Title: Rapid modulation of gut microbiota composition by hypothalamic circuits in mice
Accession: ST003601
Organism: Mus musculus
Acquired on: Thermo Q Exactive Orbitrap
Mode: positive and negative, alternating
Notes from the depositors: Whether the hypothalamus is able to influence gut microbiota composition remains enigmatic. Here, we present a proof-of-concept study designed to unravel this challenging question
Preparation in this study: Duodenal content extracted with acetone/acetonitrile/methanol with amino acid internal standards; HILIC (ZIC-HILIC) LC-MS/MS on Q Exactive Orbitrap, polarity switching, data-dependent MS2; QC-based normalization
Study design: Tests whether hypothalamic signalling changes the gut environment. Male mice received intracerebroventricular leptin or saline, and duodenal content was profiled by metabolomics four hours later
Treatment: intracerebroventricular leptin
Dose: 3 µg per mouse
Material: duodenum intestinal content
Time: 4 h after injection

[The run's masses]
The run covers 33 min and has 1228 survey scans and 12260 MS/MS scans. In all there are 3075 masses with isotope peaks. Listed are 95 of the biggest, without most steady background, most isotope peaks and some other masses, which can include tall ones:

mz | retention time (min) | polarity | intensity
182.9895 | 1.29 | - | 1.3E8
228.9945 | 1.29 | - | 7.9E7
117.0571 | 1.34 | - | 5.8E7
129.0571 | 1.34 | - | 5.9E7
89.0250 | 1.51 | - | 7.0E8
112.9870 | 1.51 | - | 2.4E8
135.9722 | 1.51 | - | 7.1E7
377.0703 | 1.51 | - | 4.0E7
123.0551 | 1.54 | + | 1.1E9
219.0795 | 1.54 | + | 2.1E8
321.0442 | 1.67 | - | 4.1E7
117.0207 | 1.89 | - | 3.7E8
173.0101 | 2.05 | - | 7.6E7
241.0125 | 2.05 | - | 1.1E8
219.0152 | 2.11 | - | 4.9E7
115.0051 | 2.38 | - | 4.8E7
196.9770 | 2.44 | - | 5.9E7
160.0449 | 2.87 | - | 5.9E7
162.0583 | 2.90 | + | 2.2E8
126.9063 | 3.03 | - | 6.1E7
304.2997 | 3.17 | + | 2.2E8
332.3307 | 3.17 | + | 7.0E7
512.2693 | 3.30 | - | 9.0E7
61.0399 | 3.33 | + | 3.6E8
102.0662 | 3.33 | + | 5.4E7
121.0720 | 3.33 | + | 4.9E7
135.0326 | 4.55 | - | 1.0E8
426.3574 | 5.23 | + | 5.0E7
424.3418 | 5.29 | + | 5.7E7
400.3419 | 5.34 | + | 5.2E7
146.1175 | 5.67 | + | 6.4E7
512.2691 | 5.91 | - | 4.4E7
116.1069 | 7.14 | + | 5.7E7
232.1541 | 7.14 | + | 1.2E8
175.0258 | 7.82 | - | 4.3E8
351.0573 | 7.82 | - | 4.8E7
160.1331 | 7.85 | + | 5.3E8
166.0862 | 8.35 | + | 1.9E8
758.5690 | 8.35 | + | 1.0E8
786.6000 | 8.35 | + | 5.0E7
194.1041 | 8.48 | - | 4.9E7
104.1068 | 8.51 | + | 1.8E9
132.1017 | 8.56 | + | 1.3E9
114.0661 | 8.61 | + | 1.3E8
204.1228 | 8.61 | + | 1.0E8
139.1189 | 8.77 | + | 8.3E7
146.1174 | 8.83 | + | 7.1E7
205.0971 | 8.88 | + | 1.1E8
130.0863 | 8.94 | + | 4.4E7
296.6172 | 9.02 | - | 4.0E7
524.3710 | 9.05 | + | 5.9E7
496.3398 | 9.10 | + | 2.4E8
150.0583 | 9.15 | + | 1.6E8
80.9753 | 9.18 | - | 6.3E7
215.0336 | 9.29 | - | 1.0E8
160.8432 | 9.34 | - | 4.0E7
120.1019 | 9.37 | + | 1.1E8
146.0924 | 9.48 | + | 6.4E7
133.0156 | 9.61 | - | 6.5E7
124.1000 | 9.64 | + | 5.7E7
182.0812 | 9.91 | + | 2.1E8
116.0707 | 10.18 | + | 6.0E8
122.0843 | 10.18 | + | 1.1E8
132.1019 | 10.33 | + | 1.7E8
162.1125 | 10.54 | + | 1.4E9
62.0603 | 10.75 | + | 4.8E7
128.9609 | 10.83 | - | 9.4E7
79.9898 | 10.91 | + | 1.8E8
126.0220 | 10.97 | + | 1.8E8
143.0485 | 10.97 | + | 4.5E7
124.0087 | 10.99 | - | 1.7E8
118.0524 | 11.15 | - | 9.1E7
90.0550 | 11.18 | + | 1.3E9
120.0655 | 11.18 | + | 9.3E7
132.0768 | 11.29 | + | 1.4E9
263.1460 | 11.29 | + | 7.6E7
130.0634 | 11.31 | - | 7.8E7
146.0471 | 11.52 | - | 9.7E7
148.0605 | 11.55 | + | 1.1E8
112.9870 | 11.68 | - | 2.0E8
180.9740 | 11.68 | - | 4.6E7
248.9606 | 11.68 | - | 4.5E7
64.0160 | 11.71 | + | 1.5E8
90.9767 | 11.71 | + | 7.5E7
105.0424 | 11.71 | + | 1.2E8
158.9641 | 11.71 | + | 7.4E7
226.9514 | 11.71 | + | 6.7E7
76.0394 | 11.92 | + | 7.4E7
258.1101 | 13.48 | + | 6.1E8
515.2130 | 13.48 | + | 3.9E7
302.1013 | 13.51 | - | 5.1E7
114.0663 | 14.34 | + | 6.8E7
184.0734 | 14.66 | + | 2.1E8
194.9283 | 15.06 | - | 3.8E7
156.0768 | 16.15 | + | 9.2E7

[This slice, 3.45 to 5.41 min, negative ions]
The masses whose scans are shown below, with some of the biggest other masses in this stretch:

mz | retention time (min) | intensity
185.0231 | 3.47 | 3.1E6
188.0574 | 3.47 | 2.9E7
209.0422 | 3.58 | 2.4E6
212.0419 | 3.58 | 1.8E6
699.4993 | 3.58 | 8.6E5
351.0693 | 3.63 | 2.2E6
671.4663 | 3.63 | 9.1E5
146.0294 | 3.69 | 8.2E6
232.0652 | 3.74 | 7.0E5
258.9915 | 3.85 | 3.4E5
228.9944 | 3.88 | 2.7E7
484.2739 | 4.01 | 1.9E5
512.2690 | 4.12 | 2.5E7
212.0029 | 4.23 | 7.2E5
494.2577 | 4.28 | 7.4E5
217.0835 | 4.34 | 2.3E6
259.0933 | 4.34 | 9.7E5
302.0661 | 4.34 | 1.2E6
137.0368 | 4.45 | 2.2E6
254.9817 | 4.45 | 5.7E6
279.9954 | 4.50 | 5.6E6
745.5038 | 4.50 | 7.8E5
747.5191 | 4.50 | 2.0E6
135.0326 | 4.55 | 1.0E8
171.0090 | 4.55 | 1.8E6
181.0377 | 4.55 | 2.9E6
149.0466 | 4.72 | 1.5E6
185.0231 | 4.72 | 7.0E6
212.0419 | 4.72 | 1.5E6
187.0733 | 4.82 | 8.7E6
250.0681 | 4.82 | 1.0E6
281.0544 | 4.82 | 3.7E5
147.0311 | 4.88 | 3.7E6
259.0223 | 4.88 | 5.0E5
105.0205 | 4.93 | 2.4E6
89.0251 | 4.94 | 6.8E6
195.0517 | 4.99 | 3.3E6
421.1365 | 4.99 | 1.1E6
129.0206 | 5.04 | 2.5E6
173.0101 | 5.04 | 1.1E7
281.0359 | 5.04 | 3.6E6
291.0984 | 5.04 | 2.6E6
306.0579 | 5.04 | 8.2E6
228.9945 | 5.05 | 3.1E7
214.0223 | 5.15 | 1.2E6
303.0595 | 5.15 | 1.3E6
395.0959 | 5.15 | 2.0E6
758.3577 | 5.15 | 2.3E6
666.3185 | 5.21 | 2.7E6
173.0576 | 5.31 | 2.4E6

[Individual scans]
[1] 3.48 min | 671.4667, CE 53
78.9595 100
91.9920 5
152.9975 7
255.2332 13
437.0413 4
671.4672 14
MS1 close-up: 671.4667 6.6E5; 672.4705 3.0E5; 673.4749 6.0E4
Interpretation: Likely formula C37H69O8P ([M-H]-, ion C37H68O8P-). (p = 0.88). Likely class: Glycerophospholipids.
Peak formulas, by exact mass: 78.9595: O3P-; 255.2332: C16H31O2-; 671.4672: precursor

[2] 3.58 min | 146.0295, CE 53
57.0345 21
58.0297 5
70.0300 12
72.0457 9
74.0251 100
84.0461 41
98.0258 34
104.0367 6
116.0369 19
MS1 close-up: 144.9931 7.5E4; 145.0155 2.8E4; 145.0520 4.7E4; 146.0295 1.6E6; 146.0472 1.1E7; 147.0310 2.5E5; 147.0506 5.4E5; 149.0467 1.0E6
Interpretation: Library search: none. Formula: undetermined. Neutral losses: CH4S to 98.0258. Fragments with one fitting formula: 74.0251 C2H4NO2-, 72.0457 C3H6NO-, 70.0300 C3H4NO-, 58.0297 C2H4NO-, 57.0345 C3H5O-. The spectrum may be mixed.

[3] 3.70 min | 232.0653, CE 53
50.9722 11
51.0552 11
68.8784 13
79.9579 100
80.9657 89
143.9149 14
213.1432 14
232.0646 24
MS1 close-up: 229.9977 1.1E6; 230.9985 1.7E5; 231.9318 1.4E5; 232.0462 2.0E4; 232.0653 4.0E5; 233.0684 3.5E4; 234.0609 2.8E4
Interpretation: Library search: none. Candidate ion formulas, none certain: C9H14NO4S-, score 0.52. If right, neutral C9H15NO4S, [M-H]-.

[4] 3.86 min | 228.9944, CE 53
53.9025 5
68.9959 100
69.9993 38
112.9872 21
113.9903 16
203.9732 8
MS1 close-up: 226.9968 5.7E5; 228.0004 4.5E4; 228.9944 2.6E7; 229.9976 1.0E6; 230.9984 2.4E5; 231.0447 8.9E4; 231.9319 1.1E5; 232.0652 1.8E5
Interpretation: Composition C4H3F6O4-; not identified further. This scan alone may not settle the call. (p = 0.97).
Peak formulas, by exact mass: 68.9959: CF3-

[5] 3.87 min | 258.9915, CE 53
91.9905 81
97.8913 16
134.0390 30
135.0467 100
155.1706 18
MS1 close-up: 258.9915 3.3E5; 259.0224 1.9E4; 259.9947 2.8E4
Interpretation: Composition C9H7O7S-; not identified further. This scan alone may not settle the call. Much of the strong signal is not assigned to this ion.

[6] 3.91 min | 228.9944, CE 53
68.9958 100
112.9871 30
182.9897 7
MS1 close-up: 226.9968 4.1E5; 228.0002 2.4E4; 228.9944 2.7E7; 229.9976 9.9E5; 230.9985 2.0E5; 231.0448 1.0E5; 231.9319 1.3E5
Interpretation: Tentative composition C4H3F6O4-. (p = 0.84).
Peak formulas, by exact mass: 68.9958: CF3-; 182.9897: C3HF6O2- (loss of CH2O2)

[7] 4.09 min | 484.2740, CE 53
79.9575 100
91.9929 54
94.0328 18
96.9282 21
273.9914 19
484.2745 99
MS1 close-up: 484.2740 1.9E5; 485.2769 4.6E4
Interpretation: [M-H]- of C25H43NO6S; a weak lead is CC(CC(=O)NCCS(=O)(=O)O)C1CCC2C3C(O)CC4CC(O)CCC4(C)C3CCC12C or something close to it. This scan alone may not settle the call. (p = 0.67).
Candidates for C25H43NO6S [M-H]-, with the chance of each: CC(CC(=O)NCCS(=O)(=O)O)C1CCC2C3C(O)CC4CC(O)CCC4(C)C3CCC12C (0.10); CC12CCC(O)CC1CCC1C2CC(O)C2(C)C(CCCC(=O)NCCS(=O)(=O)O)CCC12 (0.04); something else (0.86)
Peak formulas, by exact mass: 94.0328: C2H8NOS-; 484.2745: precursor

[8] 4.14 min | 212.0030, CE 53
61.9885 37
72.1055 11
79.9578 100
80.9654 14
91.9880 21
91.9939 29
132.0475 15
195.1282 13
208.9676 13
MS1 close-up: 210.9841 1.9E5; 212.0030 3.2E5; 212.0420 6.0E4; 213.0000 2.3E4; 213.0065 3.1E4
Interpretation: Likely inorganic or metal-containing ion. (p = 0.80)

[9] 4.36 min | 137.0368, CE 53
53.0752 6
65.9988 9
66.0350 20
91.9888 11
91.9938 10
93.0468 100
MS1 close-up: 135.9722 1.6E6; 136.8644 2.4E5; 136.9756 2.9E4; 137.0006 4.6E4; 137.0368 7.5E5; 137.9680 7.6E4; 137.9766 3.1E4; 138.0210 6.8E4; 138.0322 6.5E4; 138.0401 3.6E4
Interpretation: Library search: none. Formula: undetermined. Neutral losses: CO2 to 93.0468. Fragments with one fitting formula: 66.0350 C4H4N-.

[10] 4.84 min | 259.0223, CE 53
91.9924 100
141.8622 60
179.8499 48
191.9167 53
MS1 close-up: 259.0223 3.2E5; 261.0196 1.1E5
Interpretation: Likely inorganic or metal-containing ion. (p = 0.65)

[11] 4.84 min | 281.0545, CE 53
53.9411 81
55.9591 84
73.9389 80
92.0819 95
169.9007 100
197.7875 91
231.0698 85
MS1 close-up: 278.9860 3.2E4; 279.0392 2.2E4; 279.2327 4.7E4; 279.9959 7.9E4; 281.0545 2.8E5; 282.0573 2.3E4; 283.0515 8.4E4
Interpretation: Likely inorganic or metal-containing ion. (p = 0.65)

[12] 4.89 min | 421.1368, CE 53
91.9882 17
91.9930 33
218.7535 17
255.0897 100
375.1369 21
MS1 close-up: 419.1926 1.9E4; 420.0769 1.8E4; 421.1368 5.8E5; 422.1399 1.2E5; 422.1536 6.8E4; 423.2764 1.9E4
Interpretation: Composition C18H21N4O8-; not identified further. (p = 0.93). Likely class: Pteridines and derivatives.
Peak formulas, by exact mass: 255.0897: C13H11N4O2-

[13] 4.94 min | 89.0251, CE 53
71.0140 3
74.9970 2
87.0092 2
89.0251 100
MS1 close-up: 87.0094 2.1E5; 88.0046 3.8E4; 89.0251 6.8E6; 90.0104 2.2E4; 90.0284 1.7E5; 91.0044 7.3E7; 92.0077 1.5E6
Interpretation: Likely formula C3H6O3 ([M-H]-, ion C3H5O3-).

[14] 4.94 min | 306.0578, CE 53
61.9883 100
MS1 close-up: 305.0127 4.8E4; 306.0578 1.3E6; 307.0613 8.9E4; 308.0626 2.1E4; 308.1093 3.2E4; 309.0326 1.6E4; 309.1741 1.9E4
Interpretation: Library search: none. Candidate ion formulas, none certain: C9H12N3O9-, score 0.83.

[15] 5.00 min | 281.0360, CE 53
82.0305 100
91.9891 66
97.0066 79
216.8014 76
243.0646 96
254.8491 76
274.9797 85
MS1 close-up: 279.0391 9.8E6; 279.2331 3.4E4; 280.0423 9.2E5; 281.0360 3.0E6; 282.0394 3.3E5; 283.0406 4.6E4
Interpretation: Tentative composition C9H12ClN2O6-. What was isolated is the M+2 isotope of that ion.

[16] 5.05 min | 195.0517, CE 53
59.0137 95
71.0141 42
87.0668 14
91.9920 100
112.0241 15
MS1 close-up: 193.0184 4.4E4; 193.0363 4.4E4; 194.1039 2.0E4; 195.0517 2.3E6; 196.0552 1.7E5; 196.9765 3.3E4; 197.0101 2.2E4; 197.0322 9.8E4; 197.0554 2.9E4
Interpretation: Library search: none. Formula: undetermined. Fragments with one fitting formula: 71.0141 C3H3O2-, 59.0137 C2H3O2-.

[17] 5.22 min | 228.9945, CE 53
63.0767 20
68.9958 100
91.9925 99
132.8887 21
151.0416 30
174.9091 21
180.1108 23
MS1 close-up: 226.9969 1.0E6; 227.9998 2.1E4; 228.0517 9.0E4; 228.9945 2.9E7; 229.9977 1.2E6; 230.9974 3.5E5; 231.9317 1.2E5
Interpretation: Composition C4H3F6O4-; not identified further. (p = 0.97). Likely class: Organooxygen compounds. This scan alone may not settle the call.
Peak formulas, by exact mass: 68.9958: CF3-

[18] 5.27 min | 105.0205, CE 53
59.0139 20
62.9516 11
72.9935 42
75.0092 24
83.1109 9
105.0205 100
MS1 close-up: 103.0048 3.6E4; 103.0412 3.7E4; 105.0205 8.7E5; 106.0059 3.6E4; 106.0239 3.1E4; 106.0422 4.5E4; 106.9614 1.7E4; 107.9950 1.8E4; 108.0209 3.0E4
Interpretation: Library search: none. Formula: undetermined. Neutral losses: CH2O to 75.0092, CH4O to 72.9935. Fragments with one fitting formula: 75.0092 C2H3O3-, 72.9935 C2HO3-, 59.0139 C2H3O2-.

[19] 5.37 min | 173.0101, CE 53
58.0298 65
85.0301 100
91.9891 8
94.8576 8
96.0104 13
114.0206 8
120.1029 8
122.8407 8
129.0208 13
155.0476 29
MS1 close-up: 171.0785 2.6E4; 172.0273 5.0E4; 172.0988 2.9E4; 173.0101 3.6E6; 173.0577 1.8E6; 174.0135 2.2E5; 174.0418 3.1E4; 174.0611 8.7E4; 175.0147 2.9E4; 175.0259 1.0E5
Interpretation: Likely formula C6H6O6 ([M-H]-, ion C6H5O6-).

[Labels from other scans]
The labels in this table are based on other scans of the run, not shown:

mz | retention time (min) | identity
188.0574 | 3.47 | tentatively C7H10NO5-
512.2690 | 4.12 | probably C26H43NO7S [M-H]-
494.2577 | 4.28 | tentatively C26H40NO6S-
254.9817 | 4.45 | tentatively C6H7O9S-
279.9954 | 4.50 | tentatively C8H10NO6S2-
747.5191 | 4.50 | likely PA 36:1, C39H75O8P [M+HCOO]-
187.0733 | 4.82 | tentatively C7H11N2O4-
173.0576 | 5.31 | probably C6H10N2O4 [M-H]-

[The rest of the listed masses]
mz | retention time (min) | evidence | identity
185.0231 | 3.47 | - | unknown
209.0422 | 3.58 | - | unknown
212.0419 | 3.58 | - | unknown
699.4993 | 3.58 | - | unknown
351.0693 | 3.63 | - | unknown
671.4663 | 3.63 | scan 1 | probably C37H69O8P [M-H]-
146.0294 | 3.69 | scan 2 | unknown
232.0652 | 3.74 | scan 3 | unknown
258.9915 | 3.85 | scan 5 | probably C9H7O7S- (the spectrum may be mixed)
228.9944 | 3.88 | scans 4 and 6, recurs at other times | probably C4H3F6O4- (perhaps background, or a peak's tail)
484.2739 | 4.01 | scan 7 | tentatively CC(CC(=O)NCCS(=O)(=O)O)C1CCC2C3C(O)CC4CC(O)CCC4(C)C3CCC12C or an isomer, C25H43NO6S [M-H]-
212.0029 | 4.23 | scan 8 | probably an inorganic or metal-containing ion
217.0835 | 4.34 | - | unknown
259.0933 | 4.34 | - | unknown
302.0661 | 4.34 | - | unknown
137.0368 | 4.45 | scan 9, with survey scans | probably an isotope peak of 135.0326
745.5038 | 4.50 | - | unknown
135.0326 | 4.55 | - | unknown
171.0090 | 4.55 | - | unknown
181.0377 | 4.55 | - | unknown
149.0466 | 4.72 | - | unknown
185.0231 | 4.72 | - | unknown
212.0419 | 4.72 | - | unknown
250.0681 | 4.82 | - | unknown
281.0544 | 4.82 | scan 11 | probably an inorganic or metal-containing ion
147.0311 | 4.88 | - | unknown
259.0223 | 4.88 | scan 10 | probably an inorganic or metal-containing ion
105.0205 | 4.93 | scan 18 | unknown
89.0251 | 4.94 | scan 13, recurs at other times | probably C3H6O3 [M-H]- (perhaps background, or a peak's tail)
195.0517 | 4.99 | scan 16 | unknown
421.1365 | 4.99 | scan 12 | C18H21N4O8-
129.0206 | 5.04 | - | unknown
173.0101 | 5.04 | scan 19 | probably C6H6O6 [M-H]-
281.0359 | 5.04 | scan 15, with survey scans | probably an isotope peak of 279.0389
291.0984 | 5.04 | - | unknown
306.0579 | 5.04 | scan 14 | unknown
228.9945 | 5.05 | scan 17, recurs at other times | probably C4H3F6O4- (perhaps background, or a peak's tail)
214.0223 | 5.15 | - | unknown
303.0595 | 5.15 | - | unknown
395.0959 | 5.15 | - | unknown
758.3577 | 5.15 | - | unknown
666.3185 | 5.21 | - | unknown